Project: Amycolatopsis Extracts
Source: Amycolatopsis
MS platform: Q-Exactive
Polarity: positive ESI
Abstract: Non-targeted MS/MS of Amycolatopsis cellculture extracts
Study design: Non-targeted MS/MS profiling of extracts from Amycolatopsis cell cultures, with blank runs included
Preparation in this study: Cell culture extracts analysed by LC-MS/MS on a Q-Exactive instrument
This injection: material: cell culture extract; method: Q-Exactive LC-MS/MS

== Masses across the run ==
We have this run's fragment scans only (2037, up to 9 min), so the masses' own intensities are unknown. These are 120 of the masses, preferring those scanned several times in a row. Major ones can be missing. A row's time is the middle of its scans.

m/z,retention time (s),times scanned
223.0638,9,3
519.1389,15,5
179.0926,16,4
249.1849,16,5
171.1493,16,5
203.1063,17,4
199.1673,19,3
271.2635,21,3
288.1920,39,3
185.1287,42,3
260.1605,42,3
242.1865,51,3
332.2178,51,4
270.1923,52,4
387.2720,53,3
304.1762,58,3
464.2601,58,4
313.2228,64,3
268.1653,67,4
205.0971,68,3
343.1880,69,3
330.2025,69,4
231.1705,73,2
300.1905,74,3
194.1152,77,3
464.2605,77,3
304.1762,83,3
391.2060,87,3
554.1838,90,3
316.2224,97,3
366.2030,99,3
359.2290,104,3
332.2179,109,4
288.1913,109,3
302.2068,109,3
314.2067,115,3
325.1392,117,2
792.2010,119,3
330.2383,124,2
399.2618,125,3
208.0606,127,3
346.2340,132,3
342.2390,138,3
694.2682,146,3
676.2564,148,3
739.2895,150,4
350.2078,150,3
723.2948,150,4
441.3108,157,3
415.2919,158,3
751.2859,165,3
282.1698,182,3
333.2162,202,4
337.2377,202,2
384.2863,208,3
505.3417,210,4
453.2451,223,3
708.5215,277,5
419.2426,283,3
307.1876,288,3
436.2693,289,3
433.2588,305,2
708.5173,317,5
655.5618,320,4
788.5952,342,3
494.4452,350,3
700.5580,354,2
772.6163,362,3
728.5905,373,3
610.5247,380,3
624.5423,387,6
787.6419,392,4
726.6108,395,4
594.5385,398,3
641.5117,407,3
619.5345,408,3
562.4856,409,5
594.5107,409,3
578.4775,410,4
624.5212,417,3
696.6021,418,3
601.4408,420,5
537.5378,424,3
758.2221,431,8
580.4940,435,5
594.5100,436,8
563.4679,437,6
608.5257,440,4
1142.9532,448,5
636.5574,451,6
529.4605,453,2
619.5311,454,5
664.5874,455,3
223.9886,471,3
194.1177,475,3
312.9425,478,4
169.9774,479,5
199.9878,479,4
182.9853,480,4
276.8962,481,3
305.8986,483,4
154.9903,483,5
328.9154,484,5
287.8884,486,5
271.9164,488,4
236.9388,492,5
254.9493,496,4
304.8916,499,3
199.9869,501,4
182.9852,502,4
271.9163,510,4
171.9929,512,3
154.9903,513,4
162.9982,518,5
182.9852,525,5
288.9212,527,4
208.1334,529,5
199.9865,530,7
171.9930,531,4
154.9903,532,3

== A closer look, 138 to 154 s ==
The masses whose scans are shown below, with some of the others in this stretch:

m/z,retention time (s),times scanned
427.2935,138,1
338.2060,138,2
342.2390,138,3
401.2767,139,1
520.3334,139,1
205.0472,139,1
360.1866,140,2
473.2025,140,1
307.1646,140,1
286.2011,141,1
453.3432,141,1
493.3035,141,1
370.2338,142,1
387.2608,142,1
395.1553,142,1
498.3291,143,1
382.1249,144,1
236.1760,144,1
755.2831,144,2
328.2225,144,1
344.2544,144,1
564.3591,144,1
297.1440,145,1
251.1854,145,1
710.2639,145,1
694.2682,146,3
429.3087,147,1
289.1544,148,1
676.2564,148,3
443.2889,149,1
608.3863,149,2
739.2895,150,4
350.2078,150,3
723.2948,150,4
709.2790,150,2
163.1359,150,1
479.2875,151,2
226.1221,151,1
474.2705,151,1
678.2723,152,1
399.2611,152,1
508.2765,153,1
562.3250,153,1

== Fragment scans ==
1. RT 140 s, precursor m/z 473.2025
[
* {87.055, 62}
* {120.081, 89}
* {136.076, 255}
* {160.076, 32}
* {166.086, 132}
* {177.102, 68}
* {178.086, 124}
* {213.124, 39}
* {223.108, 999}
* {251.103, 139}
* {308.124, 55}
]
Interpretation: C23H29N4O7+; most likely C23H28N4O7 as [M+H]+. No structure assigned.
Structure candidates for C23H28N4O7 [M+H]+, most likely first:
  0.24 NC(CO)C(=O)NC(Cc1ccc(O)cc1)C(=O)NCC(=O)NC(Cc1ccccc1)C(=O)O (in silico)
  0.76 not listed
Annotated peaks:
  87.055 C3H7N2O+
  120.081 C8H10N+
  136.076 C8H10NO+
  166.086 C9H12NO2+
  177.102 C10H13N2O+
  178.086 C10H12NO2+
  223.108 C11H15N2O3+
  251.103 C12H15N2O4+
  308.124 C14H18N3O5+

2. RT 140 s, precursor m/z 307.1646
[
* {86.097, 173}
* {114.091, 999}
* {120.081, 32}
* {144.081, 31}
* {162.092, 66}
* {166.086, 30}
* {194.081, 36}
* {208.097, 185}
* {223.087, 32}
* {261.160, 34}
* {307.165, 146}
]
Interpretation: C16H23N2O4+; most likely C16H22N2O4 as [M+H]+. No structure assigned.
Structure candidates for C16H22N2O4 [M+H]+, most likely first:
  0.07 Acetyl-valyl-phenylalanine, CC(=O)NC(C(=O)NC(Cc1ccccc1)C(=O)O)C(C)C
  0.06 acetyl-phenylalanylvaline, CC(=O)NC(Cc1ccccc1)C(=O)NC(C(=O)O)C(C)C
  0.87 not listed
Annotated peaks:
  86.097 C5H12N+
  114.091 C6H12NO+
  162.092 C10H12NO+
  208.097 C11H14NO3+
  307.165 C16H23N2O4+ precursor

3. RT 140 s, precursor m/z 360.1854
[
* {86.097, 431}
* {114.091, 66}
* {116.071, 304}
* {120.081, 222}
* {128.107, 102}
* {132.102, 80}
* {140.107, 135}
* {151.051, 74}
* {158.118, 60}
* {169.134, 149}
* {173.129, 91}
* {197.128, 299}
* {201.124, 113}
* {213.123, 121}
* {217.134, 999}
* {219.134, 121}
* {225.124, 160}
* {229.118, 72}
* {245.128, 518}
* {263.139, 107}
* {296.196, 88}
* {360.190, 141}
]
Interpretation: By mass alone: 173.129 C8H17N2O2+, 169.134 C9H17N2O+, 158.118 C8H16NO2+, 140.107 C8H14NO+, 132.102 C6H14NO2+, 128.107 C7H14NO+, 120.081 C8H10N+, 116.071 C5H10NO2+, 114.091 C6H12NO+, 86.097 C5H12N+. Often a marker: 120.081 (phenylalanine immonium), 86.097 (leucine or isoleucine immonium); isomers are possible.

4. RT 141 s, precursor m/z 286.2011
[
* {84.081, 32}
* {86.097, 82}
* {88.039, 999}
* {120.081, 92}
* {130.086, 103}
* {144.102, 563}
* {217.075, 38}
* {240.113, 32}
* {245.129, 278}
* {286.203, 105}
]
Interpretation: Best ion formula, uncertain: C15H28NO4+.
Annotated peaks:
  86.097 C5H12N+
  88.039 C3H6NO2+
  120.081 C8H10N+
  130.086 C6H12NO2+
  144.102 C7H14NO2+
  286.203 C15H28NO4+ precursor

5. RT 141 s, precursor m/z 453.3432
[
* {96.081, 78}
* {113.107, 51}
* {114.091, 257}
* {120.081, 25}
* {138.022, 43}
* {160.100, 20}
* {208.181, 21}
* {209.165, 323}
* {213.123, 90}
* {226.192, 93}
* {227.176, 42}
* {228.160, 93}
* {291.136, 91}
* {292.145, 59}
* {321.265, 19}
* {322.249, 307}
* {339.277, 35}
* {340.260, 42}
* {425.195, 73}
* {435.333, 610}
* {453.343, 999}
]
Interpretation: Composition C24H45N4O4+; not identified further.
Annotated peaks:
  96.081 C6H10N+
  113.107 C6H13N2+
  114.091 C6H12NO+
  120.081 C8H10N+
  209.165 C12H21N2O+
  213.123 C10H17N2O3+
  226.192 C12H24N3O+
  227.176 C12H23N2O2+
  228.160 C12H22NO3+
  322.249 C18H32N3O2+
  339.277 C18H35N4O2+
  340.260 C18H34N3O3+
  435.333 C24H43N4O3+
  453.343 C24H45N4O4+ precursor

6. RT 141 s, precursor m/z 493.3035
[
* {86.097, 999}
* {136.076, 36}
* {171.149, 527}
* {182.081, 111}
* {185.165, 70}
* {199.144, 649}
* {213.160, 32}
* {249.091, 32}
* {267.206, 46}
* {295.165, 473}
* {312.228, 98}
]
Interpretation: C25H41N4O6+; most likely C25H40N4O6 as [M+H]+. No structure assigned.
Structure candidates for C25H40N4O6 [M+H]+, most likely first:
  0.13 CCC(C)C(NC(=O)C(NC(=O)C(N)C(C)C)C(C)C)C(=O)NC(Cc1ccc(O)cc1)C(=O)O (in silico)
  0.04 CC(C)CC(NC(=O)C(NC(=O)C(N)C(C)C)C(C)C)C(=O)NC(Cc1ccc(O)cc1)C(=O)O (in silico)
  0.83 not listed
Annotated peaks:
  86.097 C5H12N+
  171.149 C9H19N2O+
  182.081 C9H12NO3+
  185.165 C10H21N2O+
  199.144 C10H19N2O2+
  267.206 C15H27N2O2+
  295.165 C15H23N2O4+
  312.228 C16H30N3O3+

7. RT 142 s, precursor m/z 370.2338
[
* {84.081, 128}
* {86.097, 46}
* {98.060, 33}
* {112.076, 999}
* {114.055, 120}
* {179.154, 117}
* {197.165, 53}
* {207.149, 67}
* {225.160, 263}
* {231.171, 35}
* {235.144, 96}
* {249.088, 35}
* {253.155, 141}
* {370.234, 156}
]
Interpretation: C18H32N3O5+; most likely C18H31N3O5 as [M+H]+. No structure assigned.
Annotated peaks:
  84.081 C5H10N+
  86.097 C5H12N+
  112.076 C6H10NO+
  114.055 C5H8NO2+
  179.154 C11H19N2+
  197.165 C11H21N2O+
  207.149 C12H19N2O+
  225.160 C12H21N2O2+
  235.144 C13H19N2O2+
  253.155 C13H21N2O3+
  370.234 C18H32N3O5+ precursor

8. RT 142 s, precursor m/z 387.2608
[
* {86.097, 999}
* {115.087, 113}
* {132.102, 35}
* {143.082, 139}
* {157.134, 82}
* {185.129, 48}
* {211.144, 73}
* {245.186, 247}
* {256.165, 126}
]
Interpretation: C18H35N4O5+; most likely C18H34N4O5 as [M+H]+. No structure assigned.
Annotated peaks:
  86.097 C5H12N+
  115.087 C5H11N2O+
  143.082 C6H11N2O2+
  157.134 C8H17N2O+
  185.129 C9H17N2O2+
  211.144 C11H19N2O2+
  245.186 C12H25N2O3+
  256.165 C12H22N3O3+

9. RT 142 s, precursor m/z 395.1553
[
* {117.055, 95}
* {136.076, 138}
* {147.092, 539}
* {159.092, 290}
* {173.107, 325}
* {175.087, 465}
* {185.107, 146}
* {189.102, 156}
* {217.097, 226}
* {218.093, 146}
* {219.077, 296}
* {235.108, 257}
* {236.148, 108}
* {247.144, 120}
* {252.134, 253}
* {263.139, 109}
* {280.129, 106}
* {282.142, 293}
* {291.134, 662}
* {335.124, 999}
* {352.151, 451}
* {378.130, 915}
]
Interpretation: C17H23N4O7+; most likely C17H22N4O7 as [M+H]+. No structure assigned.
Structure candidates for C17H22N4O7 [M+H]+, most likely first:
  0.11 Cc1cc2nc(C(=O)NC(N)=O)c(=O)n(CC(O)C(O)C(O)CO)c2cc1C (in silico)
  0.89 not listed
Annotated peaks:
  117.055 C5H9O3+
  136.076 C8H10NO+
  147.092 C9H11N2+
  159.092 C10H11N2+
  173.107 C11H13N2+
  175.087 C10H11N2O+
  185.107 C12H13N2+
  189.102 C11H13N2O+
  217.097 C12H13N2O2+
  218.093 C11H12N3O2+
  219.077 C11H11N2O3+
  235.108 C12H15N2O3+
  247.144 C14H19N2O2+
  252.134 C12H18N3O3+
  263.139 C14H19N2O3+
  280.129 C13H18N3O4+
  291.134 C15H19N2O4+
  335.124 C16H19N2O6+
  352.151 C16H22N3O6+
  378.130 C17H20N3O7+

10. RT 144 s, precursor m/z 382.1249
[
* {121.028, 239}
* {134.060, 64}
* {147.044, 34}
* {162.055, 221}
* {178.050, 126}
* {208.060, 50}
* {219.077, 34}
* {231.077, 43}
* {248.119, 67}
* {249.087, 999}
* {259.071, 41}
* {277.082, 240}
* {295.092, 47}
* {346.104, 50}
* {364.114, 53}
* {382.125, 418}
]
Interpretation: C16H20N3O8+; most likely C16H19N3O8 as [M+H]+. No structure assigned.
Structure candidates for C16H19N3O8 [M+H]+, most likely first:
  0.16 O=C(NC(CO)C(=O)NC(CO)C(=O)O)C1COC(c2ccccc2O)=N1 (in silico)
  0.84 not listed
Annotated peaks:
  121.028 C7H5O2+
  134.060 C8H8NO+
  162.055 C9H8NO2+
  178.050 C9H8NO3+
  208.060 C10H10NO4+
  231.077 C12H11N2O3+
  249.087 C12H13N2O4+
  259.071 C13H11N2O4+
  277.082 C13H13N2O5+
  295.092 C13H15N2O6+
  346.104 C16H16N3O6+
  364.114 C16H18N3O7+
  382.125 C16H20N3O8+ precursor

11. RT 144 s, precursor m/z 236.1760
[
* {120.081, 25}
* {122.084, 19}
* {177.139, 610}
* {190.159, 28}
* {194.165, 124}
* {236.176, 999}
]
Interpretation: Composition C13H22N3O+; not identified further.
Annotated peaks:
  120.081 C8H10N+
  177.139 C11H17N2+
  194.165 C11H20N3+
  236.176 C13H22N3O+ precursor

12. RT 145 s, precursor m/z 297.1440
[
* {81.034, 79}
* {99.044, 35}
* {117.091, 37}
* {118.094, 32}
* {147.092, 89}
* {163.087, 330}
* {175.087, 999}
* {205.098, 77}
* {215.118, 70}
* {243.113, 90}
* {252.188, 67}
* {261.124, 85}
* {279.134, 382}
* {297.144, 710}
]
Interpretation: C14H21N2O5+; most likely C14H20N2O5 as [M+H]+. No structure assigned.
Structure candidates for C14H20N2O5 [M+H]+, most likely first:
  0.16 Cc1cc2[nH]c(=O)n(CC(O)C(O)C(O)CO)c2cc1C (in silico)
  0.84 not listed
Annotated peaks:
  81.034 C5H5O+
  147.092 C9H11N2+
  163.087 C9H11N2O+
  175.087 C10H11N2O+
  205.098 C11H13N2O2+
  215.118 C13H15N2O+
  243.113 C14H15N2O2+
  261.124 C14H17N2O3+
  279.134 C14H19N2O4+
  297.144 C14H21N2O5+ precursor

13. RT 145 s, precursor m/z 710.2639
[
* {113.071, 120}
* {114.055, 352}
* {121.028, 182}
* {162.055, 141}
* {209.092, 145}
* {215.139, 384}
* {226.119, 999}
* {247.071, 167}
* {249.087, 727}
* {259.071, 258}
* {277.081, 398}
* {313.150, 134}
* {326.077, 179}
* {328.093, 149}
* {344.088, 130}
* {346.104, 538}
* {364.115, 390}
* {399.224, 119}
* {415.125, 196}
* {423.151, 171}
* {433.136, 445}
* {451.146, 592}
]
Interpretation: By mass alone: 114.055 C5H8NO2+, 113.071 C5H9N2O+.

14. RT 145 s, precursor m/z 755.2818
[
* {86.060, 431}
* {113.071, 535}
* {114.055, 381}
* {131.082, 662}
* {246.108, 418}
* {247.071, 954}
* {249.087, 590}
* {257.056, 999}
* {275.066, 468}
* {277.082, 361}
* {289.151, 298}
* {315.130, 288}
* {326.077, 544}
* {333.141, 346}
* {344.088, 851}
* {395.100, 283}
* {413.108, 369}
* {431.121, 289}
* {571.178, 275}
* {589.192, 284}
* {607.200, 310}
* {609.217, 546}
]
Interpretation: C30H43N8O15+; most likely C30H42N8O15 as [M+H]+. No structure assigned.
Annotated peaks:
  86.060 C4H8NO+
  113.071 C5H9N2O+
  114.055 C5H8NO2+
  131.082 C5H11N2O2+
  246.108 C9H16N3O5+
  247.071 C12H11N2O4+
  249.087 C12H13N2O4+
  257.056 C13H9N2O4+
  275.066 C13H11N2O5+
  277.082 C13H13N2O5+
  326.077 C16H12N3O5+
  413.108 C18H21O11+
  571.178 C24H31N2O14+
  607.200 C25H31N6O12+

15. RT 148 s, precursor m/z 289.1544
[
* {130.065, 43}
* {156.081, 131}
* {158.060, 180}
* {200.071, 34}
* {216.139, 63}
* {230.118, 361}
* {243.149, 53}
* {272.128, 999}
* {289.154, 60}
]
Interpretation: Composition C16H21N2O3+; not identified further. Class: Indoles and derivatives.
Annotated peaks:
  130.065 C9H8N+
  156.081 C11H10N+
  158.060 C10H8NO+
  216.139 C14H18NO+
  230.118 C14H16NO2+
  243.149 C15H19N2O+
  272.128 C16H18NO3+
  289.154 C16H21N2O3+ precursor

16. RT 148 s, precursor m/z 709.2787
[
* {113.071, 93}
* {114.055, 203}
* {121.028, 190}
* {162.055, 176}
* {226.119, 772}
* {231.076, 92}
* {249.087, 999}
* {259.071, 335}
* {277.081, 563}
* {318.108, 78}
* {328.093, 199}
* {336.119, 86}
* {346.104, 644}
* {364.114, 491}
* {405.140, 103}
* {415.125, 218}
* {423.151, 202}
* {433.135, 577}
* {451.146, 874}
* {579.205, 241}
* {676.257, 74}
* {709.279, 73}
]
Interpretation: By mass alone: 114.055 C5H8NO2+, 113.071 C5H9N2O+. Ranked ion formulas (unconfirmed): C28H45N4O17+, score 0.12.

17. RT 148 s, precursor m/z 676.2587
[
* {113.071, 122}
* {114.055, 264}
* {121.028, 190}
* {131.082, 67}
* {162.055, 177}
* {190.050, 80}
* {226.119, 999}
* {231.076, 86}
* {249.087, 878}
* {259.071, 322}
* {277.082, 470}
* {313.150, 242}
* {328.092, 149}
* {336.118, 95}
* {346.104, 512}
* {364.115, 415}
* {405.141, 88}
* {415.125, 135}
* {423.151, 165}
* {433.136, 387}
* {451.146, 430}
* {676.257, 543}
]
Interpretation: Best ion formula, uncertain: C29H38N7O12+. This ion alone may not settle the call.
Annotated peaks:
  113.071 C5H9N2O+
  114.055 C5H8NO2+
  121.028 C7H5O2+
  131.082 C5H11N2O2+
  162.055 C9H8NO2+
  190.050 C10H8NO3+
  226.119 C10H16N3O3+
  231.076 C12H11N2O3+
  249.087 C12H13N2O4+
  259.071 C13H11N2O4+
  277.082 C13H13N2O5+
  328.092 C16H14N3O5+
  451.146 C19H23N4O9+
  676.257 C29H38N7O12+ precursor

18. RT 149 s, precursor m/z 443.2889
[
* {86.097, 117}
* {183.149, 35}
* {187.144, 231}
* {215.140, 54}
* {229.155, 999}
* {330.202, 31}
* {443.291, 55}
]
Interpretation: C21H39N4O6+; most likely C21H38N4O6 as [M+H]+. No structure assigned.
Annotated peaks:
  86.097 C5H12N+
  187.144 C9H19N2O2+
  215.140 C10H19N2O3+
  229.155 C11H21N2O3+
  443.291 C21H39N4O6+ precursor

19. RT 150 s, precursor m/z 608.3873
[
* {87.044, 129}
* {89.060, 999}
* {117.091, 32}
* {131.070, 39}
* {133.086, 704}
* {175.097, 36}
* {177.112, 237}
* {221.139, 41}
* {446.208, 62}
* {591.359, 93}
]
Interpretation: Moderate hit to HO-PEG13-OH, OCCOCCOCCOCCOCCOCCOCCOCCOCCOCCOCCOCCOCCO; C26H54O14 as [M+NH4]+. The formula is firmer than the structure.
Annotated peaks:
  87.044 C4H7O2+
  89.060 C4H9O2+
  117.091 C6H13O2+
  133.086 C6H13O3+
  177.112 C8H17O4+
  221.139 C10H21O5+

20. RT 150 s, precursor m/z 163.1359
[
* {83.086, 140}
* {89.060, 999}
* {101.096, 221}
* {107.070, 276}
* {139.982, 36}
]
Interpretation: No annotation.

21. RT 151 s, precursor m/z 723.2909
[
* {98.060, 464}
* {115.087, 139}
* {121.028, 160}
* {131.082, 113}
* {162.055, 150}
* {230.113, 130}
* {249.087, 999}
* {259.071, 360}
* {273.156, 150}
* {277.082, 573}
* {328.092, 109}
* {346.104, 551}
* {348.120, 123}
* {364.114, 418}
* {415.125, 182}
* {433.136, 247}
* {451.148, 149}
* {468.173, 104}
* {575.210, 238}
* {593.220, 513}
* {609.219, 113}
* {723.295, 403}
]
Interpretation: By mass alone: 131.082 C5H11N2O2+, 115.087 C5H11N2O+, 98.060 C5H8NO+.

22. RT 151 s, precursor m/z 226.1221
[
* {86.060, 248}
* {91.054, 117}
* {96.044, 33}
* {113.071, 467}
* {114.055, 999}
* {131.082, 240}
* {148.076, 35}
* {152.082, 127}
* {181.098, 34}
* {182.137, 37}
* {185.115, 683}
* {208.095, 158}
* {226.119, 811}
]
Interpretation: By mass alone: 91.054 C7H7+, 86.060 C4H8NO+.

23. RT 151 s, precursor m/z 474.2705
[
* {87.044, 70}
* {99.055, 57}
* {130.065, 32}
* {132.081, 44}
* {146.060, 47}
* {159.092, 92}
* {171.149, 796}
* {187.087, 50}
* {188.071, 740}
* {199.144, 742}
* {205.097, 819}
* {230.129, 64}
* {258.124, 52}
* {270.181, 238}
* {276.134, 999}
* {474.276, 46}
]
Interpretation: C24H36N5O5+; most likely C24H35N5O5 as [M+H]+. No structure assigned.
Structure candidates for C24H35N5O5 [M+H]+, most likely first:
  0.10 CC(NC(=O)C(NC(=O)C(N)C(C)C)C(C)C)C(=O)NC(Cc1c[nH]c2ccccc12)C(=O)O (in silico)
  0.03 CC(N)C(=O)NC(C(=O)NC(C(=O)NC(Cc1c[nH]c2ccccc12)C(=O)O)C(C)C)C(C)C (in silico)
  0.87 not listed
Annotated peaks:
  87.044 C4H7O2+
  99.055 C4H7N2O+
  132.081 C9H10N+
  146.060 C9H8NO+
  159.092 C10H11N2+
  171.149 C9H19N2O+
  187.087 C11H11N2O+
  188.071 C11H10NO2+
  199.144 C10H19N2O2+
  205.097 C11H13N2O2+
  230.129 C13H16N3O+
  258.124 C14H16N3O2+
  270.181 C13H24N3O3+
  276.134 C14H18N3O3+
  474.276 C24H36N5O5+ precursor

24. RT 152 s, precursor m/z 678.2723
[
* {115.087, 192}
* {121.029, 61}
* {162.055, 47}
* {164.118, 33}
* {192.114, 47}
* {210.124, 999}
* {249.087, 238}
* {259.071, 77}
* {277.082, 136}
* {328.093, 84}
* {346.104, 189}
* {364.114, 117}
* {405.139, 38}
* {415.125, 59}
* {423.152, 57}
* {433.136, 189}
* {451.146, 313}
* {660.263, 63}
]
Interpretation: By mass alone: 115.087 C5H11N2O+. Ranked ion formulas (unconfirmed): C28H44N3O16+, score 0.13.

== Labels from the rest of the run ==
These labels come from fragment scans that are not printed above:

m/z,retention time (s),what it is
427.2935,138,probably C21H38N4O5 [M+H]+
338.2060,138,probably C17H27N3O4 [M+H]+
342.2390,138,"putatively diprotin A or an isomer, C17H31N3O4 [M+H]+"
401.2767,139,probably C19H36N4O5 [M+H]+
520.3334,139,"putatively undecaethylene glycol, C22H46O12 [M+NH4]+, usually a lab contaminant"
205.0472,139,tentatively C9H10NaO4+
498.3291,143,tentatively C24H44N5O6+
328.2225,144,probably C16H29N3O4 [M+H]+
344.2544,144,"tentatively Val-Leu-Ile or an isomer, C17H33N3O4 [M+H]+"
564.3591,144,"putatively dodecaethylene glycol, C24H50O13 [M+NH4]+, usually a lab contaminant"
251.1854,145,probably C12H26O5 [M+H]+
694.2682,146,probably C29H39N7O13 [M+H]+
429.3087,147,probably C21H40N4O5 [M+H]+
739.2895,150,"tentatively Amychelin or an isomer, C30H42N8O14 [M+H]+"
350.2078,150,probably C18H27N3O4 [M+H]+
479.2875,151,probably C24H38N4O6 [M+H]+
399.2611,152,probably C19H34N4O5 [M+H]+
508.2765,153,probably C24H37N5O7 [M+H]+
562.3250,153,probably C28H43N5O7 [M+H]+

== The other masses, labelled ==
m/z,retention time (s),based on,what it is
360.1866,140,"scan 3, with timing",probably [M+Na]+ of the molecule that gives 338.2060 (C17H27N3O4)
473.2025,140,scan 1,probably C23H28N4O7 [M+H]+
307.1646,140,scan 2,probably C16H22N2O4 [M+H]+
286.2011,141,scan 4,tentatively C15H28NO4+
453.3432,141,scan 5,C24H45N4O4+
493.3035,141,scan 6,probably C25H40N4O6 [M+H]+
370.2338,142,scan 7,probably C18H31N3O5 [M+H]+
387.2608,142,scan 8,probably C18H34N4O5 [M+H]+
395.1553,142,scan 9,probably C17H22N4O7 [M+H]+
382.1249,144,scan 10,probably C16H19N3O8 [M+H]+
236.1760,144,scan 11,C13H22N3O+
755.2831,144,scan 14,probably C30H42N8O15 [M+H]+
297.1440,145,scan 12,probably C14H20N2O5 [M+H]+
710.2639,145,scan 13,unassigned
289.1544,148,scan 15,C16H21N2O3+
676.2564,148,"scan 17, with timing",probably [M+H-H2O]+ of the molecule that gives 694.2682 (C29H39N7O13)
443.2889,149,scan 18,probably C21H38N4O6 [M+H]+
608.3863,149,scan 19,"tentatively HO-PEG13-OH or an isomer, C26H54O14 [M+NH4]+, usually a lab contaminant"
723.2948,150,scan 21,unassigned
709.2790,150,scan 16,unassigned
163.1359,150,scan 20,unassigned
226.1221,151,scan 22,unassigned
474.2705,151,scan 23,probably C24H35N5O5 [M+H]+
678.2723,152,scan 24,unassigned

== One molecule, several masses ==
- At 138 s, 2 masses probably come from one molecule, C17H27N3O4: 338.2060 [M+H]+ and 360.1866 [M+Na]+.
- At 146 s, 2 masses probably come from one molecule, C29H39N7O13: 694.2682 [M+H]+ and 676.2564 [M+H-H2O]+.